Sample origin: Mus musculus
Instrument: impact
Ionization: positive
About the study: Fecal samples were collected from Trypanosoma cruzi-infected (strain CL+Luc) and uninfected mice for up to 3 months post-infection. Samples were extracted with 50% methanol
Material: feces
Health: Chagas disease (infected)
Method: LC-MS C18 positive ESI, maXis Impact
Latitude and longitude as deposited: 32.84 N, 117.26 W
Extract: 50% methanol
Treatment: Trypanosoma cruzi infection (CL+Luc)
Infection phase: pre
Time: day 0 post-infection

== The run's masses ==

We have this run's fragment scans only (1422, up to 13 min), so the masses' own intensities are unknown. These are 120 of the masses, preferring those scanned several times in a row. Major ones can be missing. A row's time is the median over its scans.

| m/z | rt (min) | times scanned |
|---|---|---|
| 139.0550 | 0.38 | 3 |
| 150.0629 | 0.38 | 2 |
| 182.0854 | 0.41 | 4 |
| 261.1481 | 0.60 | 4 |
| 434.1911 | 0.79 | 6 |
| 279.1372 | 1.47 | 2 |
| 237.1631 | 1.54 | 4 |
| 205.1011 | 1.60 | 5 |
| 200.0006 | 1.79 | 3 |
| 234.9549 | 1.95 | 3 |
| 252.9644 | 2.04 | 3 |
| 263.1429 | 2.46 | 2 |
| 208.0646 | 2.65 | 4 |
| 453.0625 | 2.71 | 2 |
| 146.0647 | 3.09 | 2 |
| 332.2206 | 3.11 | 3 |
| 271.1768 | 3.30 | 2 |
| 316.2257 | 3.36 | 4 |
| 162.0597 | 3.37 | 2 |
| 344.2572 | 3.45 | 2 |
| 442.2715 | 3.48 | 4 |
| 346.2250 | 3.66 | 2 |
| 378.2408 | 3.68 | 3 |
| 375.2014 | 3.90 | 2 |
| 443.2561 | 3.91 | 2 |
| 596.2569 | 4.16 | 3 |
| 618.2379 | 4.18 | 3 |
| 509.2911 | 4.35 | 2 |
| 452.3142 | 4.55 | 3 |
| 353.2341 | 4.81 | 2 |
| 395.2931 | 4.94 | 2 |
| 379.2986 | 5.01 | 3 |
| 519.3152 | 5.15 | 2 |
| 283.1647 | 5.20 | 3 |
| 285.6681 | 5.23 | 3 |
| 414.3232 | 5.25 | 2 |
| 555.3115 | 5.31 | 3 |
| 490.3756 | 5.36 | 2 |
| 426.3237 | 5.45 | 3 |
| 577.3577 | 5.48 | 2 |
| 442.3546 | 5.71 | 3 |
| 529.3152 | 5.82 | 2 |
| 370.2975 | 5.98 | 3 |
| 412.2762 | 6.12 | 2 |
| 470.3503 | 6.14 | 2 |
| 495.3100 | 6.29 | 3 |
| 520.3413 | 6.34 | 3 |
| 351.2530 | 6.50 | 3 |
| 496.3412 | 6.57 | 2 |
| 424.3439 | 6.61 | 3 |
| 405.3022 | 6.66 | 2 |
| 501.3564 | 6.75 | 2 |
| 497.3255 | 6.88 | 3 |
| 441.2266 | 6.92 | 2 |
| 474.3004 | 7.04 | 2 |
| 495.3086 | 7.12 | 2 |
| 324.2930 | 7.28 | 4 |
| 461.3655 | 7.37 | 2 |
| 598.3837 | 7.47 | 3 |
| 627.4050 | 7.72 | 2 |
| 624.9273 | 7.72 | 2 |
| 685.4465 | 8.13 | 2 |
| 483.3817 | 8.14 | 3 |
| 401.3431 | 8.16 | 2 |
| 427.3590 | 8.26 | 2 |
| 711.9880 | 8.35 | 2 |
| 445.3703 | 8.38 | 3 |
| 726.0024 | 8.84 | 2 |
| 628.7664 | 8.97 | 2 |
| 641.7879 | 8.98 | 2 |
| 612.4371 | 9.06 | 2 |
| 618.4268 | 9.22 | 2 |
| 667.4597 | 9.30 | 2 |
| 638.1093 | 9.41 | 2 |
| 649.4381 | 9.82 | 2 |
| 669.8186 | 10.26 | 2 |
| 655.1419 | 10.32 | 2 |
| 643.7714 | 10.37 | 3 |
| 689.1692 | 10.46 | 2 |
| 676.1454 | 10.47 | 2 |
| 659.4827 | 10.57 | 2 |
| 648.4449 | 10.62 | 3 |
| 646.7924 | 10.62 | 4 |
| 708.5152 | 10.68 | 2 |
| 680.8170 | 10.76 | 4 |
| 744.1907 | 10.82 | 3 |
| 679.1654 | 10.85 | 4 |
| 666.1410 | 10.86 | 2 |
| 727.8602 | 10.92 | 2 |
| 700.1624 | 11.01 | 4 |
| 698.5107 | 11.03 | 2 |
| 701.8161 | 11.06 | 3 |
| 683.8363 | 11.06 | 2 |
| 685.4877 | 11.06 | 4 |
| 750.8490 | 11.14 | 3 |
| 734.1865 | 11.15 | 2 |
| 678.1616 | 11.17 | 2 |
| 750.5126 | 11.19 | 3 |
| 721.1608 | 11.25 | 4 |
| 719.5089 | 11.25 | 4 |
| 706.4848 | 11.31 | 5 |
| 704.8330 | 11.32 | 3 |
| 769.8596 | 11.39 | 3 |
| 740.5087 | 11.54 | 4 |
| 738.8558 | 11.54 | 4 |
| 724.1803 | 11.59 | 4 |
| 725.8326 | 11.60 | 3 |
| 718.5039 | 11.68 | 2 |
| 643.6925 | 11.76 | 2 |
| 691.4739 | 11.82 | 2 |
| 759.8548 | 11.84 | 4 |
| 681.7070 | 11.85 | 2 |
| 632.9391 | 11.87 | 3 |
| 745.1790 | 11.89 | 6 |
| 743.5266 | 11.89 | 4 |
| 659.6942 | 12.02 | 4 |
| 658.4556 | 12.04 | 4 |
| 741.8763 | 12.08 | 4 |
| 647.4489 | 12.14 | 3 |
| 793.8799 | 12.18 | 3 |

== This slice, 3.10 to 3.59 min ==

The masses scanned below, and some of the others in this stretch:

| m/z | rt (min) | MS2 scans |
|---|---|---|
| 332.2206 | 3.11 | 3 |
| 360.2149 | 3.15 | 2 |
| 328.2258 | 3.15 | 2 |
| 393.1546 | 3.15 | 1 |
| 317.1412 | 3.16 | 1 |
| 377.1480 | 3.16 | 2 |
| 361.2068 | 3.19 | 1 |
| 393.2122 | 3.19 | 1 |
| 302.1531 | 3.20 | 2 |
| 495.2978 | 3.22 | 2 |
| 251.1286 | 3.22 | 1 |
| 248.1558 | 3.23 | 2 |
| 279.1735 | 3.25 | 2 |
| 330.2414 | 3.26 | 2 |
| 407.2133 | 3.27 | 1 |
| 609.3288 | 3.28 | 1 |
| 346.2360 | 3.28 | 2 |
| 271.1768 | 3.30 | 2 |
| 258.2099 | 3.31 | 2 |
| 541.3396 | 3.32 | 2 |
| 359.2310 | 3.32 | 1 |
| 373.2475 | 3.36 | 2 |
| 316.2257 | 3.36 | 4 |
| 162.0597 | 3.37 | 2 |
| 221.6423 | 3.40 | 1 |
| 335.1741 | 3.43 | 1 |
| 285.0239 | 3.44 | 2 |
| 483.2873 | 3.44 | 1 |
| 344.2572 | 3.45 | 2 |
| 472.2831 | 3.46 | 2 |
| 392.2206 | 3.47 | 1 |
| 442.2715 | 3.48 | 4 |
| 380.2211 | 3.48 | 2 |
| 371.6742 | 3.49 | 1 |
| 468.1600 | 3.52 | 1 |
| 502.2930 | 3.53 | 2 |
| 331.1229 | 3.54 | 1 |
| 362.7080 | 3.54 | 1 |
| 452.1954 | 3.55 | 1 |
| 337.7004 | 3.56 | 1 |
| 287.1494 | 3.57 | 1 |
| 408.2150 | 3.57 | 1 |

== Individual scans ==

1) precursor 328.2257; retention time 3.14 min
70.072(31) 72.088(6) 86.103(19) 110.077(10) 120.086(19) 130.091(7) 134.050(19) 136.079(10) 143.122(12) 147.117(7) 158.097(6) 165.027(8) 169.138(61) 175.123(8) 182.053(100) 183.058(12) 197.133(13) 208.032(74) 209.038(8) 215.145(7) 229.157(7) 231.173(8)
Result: Best ion formula, uncertain: C16H30N3O4+. This scan alone may not settle the call. Much of the strong signal is not assigned to this ion.

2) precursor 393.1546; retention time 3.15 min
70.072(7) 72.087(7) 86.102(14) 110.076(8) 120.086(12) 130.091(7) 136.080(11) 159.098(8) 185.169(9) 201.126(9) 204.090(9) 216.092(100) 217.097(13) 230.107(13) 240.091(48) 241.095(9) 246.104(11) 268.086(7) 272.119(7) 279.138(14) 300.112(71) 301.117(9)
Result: Peaks explained: 300.112 C14H14N5O3+, 279.138 C15H15N6+, 268.086 C13H10N5O2+. Tentatively COC(=O)NC(C(=O)OC)C(O)Cc1c(C)nc2n(C)c3nc[nH]c3c(=O)n12 (C16H20N6O6, [M+H]+). (p = 0.62).
Structure candidates for C16H20N6O6 [M+H]+, most likely first: 0.62 COC(=O)NC(C(=O)OC)C(O)Cc1c(C)nc2n(C)c3nc[nH]c3c(=O)n12; 0.03 COC(=O)NC(CC(O)c1c(C)nc2n(C)c3nc[nH]c3c(=O)n12)C(=O)OC (in silico); 0.35 something else

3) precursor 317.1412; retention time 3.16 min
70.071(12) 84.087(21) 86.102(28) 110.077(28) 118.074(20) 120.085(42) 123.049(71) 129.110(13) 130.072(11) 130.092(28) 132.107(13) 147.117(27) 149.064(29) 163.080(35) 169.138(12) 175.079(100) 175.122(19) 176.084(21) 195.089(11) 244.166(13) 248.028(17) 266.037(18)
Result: Ion formula C18H21O5+; adduct and structure open. This scan alone may not settle the call. Much of the strong signal is not assigned to this ion.

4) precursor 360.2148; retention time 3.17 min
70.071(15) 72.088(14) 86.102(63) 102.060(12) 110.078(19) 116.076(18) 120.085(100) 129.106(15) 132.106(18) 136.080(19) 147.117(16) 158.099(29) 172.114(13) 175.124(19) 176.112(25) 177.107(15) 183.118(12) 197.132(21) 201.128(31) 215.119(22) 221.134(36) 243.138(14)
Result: Ion formula C16H30N3O6+; adduct and structure open. This scan alone may not settle the call.

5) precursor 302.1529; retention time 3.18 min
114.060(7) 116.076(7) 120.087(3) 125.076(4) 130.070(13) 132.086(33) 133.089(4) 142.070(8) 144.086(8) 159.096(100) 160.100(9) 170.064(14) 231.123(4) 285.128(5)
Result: Best ion formula, uncertain: C16H20N3O3+. This scan alone may not settle the call. Much of the strong signal is not assigned to this ion.

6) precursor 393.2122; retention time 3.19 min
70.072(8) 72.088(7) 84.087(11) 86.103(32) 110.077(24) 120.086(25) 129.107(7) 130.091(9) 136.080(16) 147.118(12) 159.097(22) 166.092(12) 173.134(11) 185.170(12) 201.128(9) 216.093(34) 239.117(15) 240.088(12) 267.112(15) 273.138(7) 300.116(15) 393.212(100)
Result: Low-mass fragments fit 173.134 C13H17+, 147.118 C11H15+. No formula scored well. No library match.

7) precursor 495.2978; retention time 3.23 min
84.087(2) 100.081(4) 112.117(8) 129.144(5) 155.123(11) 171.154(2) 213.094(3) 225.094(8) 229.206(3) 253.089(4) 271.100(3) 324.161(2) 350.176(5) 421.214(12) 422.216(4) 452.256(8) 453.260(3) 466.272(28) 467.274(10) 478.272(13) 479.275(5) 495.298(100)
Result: Mass differences fit NH3 to 478.272. Assigned product ions: 478.272 C28H36N3O4+, 466.272 C27H36N3O4+. Ion C28H39N4O4+, likely [M+H]+ of C28H38N4O4; structure open. (p = 0.77).
Structure candidates for C28H38N4O4 [M+H]+, most likely first: 0.17 O=C1CC2NCCCNCCCCN(CCCN1)C(=O)CCc1ccc(O)c(c1)Oc1ccc2cc1 (in silico); 0.83 something else

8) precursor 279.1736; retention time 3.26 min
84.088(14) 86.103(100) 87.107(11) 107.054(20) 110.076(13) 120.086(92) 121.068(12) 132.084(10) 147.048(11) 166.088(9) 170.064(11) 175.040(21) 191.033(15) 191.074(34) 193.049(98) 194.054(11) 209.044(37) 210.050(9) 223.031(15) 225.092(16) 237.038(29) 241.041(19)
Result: Best ion formula, uncertain: C15H23N2O3+. This scan alone may not settle the call. Much of the strong signal is not assigned to this ion.

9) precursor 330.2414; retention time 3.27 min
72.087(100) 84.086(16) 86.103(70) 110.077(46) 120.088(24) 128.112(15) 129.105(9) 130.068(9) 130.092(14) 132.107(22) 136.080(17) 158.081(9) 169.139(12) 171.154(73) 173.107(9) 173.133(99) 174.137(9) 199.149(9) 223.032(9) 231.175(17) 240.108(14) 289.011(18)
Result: Best ion formula, uncertain: C16H32N3O4+. Much of the strong signal is not assigned to this ion.

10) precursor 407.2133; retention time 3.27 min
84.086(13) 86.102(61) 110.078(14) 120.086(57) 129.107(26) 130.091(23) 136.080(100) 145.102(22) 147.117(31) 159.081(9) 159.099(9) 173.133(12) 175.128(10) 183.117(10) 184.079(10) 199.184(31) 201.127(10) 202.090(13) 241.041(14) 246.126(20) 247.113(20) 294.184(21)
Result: Low-mass fragments fit 173.133 C13H17+, 147.117 C11H15+, 145.102 C11H13+. No formula scored well. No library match.

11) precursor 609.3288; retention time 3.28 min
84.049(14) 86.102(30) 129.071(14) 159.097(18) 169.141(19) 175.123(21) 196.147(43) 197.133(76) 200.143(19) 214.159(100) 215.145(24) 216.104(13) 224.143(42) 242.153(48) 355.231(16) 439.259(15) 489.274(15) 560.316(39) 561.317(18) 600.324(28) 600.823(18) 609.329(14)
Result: Best ion formula, uncertain: C31H46N4NaO7+. Another ion of the same compound would help confirm this. (p = 0.62)

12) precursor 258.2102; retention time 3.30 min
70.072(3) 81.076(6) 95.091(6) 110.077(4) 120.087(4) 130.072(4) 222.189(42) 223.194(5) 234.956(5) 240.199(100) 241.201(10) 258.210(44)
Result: Mass differences fit H2O to 240.199, 2 H2O to 222.189. No formula scored well. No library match.

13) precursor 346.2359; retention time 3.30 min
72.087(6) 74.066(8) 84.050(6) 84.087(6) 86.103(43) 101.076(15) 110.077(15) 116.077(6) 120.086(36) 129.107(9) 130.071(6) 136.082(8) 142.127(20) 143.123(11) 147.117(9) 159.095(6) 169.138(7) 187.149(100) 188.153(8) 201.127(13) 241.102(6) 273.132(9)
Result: Assigned ions: 187.149 C14H19+, 147.117 C11H15+. Ion C16H32N3O5+, likely [M+H]+ of C16H31N3O5; structure open.

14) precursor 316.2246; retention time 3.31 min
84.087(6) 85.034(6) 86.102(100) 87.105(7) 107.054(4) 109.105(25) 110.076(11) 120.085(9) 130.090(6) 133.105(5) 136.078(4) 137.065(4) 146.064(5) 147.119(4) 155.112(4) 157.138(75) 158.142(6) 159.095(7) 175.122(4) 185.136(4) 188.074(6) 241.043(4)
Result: Best ion formula, uncertain: C15H30N3O4+. This scan alone may not settle the call. Much of the strong signal is not assigned to this ion.

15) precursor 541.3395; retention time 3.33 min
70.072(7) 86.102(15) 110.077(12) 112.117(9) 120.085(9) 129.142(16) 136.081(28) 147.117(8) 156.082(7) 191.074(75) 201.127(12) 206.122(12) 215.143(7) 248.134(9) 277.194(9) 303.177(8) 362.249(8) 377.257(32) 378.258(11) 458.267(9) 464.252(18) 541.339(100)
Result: Assigned product ions: 458.267 C25H36N3O5+, 377.257 C20H33N4O3+, 303.177 C22H23O+, 277.194 C16H25N2O2+. Ion C30H45N4O5+, likely [M+H]+ of C30H44N4O5; structure open. (p = 0.71)

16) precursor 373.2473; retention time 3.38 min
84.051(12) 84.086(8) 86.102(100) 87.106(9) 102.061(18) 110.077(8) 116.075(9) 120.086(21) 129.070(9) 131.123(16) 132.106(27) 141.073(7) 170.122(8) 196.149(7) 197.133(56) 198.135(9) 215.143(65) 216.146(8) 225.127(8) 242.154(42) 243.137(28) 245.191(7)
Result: Fragments: 197.133 C15H17+, 129.070 C10H9+. Ion C17H33N4O5+, likely [M+H]+ of C17H32N4O5; structure open.

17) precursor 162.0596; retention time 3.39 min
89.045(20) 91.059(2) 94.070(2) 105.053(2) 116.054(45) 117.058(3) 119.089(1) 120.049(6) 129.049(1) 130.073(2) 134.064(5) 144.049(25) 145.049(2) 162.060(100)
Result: Mass differences fit H2O to 144.049, CO to 134.064, C2H2O to 120.049, CH2O2 to 116.054. Ion formula C6H12NO2S+; adduct and structure open. This scan alone may not settle the call. (p = 0.90)

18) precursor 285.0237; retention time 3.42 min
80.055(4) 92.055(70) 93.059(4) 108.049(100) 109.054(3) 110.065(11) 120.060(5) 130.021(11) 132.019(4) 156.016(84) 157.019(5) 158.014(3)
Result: Best ion formula, uncertain: C10H10ClN4O2S+. This scan alone may not settle the call. Much of the strong signal is not assigned to this ion.

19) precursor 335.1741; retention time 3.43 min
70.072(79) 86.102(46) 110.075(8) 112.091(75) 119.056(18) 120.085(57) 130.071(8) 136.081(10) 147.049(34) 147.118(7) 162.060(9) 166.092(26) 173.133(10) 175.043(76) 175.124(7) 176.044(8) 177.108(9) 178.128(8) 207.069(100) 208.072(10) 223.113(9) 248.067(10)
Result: Best ion formula, uncertain: C16H23N4O4+. This scan alone may not settle the call. Much of the strong signal is not assigned to this ion.

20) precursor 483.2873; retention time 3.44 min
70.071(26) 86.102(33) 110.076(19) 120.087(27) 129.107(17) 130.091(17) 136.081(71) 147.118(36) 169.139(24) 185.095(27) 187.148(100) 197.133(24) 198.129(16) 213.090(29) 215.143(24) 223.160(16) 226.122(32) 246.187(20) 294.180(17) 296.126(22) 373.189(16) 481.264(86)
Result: Low-mass fragments fit 147.118 C11H15+. No formula scored well. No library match.

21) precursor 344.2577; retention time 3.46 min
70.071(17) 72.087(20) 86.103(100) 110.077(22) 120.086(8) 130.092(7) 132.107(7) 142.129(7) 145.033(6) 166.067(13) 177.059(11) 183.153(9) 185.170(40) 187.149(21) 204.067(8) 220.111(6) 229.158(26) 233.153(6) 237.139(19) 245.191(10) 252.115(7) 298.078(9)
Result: Peaks explained: 187.149 C14H19+, 166.067 C12H8N+. Best ion formula, uncertain: C17H34N3O4+. Much of the strong signal is not assigned to this ion.

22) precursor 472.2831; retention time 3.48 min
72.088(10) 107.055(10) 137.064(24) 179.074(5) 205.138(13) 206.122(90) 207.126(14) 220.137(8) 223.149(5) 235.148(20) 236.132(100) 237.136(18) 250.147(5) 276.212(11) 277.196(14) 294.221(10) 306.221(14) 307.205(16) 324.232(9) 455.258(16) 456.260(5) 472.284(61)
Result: Mass differences fit NH3 to 455.258. Assigned product ions: 455.258 C26H35N2O5+, 235.148 C18H19+. Best ion formula, uncertain: C26H38N3O5+. (p = 0.64).
Structure candidates for C26H37N3O5 [M+H]+, most likely first: 0.07 COc1cc(CCC(=O)NCCCN(CCCCN)C(=O)CCc2ccc(O)cc2)ccc1O (in silico); 0.03 COc1cc(CCC(=O)NCCCCNCCCNC(=O)CCc2ccc(O)cc2)ccc1O (in silico); 0.90 something else

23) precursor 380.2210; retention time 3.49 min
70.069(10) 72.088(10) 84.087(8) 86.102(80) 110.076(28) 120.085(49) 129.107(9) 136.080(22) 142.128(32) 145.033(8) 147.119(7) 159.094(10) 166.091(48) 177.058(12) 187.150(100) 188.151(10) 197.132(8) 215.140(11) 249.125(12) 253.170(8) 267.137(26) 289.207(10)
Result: Assigned product ions: 267.137 C13H19N2O4+, 253.170 C17H21N2+, 249.125 C13H17N2O3+, 215.140 C10H19N2O3+, 187.150 C14H19+. Ion C19H30N3O5+, likely [M+H]+ of C19H29N3O5; structure open. Much of the strong signal is not assigned to this ion.

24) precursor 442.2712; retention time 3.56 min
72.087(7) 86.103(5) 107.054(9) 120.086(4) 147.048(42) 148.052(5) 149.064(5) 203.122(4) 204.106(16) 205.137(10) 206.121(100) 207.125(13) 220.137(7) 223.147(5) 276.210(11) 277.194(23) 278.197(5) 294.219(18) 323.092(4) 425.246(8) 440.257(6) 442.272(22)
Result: Best ion formula, uncertain: C25H36N3O4+. This scan alone may not settle the call. Much of the strong signal is not assigned to this ion.

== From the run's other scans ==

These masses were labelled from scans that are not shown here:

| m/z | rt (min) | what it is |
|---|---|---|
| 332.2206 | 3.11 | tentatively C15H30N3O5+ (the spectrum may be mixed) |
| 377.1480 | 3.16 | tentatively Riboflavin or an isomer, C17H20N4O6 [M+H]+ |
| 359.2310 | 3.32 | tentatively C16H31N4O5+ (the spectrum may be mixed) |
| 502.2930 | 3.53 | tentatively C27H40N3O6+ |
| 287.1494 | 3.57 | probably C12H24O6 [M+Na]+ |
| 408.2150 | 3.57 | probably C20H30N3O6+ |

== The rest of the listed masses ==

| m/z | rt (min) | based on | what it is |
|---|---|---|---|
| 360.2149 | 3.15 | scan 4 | probably C16H30N3O6+ |
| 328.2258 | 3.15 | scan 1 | tentatively C16H30N3O4+ (the spectrum may be mixed) |
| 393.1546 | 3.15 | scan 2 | tentatively COC(=O)NC(C(=O)OC)C(O)Cc1c(C)nc2n(C)c3nc[nH]c3c(=O)n12, C16H20N6O6 [M+H]+ |
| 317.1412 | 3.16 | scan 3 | probably C18H21O5+ (the spectrum may be mixed) |
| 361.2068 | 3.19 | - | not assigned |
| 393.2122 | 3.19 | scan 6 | not assigned |
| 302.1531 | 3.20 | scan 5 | tentatively C16H20N3O3+ (the spectrum may be mixed) |
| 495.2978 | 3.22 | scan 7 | probably C28H38N4O4 [M+H]+ |
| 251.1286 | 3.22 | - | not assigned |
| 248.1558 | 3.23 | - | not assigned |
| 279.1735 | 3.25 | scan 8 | tentatively C15H23N2O3+ (the spectrum may be mixed) |
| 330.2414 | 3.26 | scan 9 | tentatively C16H32N3O4+ (the spectrum may be mixed) |
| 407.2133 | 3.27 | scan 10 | not assigned |
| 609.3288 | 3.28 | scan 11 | tentatively C31H46N4NaO7+ |
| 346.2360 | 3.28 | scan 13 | probably C16H31N3O5 [M+H]+ |
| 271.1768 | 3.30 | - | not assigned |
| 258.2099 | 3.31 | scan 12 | not assigned |
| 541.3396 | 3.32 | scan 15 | probably C30H44N4O5 [M+H]+ |
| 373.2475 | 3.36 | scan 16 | probably C17H32N4O5 [M+H]+ |
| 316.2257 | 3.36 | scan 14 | tentatively C15H30N3O4+ (the spectrum may be mixed) |
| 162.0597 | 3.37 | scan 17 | probably C6H12NO2S+ |
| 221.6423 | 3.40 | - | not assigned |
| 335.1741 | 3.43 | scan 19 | tentatively C16H23N4O4+ (the spectrum may be mixed) |
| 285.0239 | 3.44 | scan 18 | tentatively C10H10ClN4O2S+ (the spectrum may be mixed) |
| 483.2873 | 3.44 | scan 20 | not assigned |
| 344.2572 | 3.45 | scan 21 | tentatively C17H34N3O4+ (the spectrum may be mixed) |
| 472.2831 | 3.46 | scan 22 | tentatively C26H38N3O5+ |
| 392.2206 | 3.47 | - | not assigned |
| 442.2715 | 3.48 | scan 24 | tentatively C25H36N3O4+ (the spectrum may be mixed) |
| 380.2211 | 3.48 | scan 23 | probably C19H29N3O5 [M+H]+ (the spectrum may be mixed) |
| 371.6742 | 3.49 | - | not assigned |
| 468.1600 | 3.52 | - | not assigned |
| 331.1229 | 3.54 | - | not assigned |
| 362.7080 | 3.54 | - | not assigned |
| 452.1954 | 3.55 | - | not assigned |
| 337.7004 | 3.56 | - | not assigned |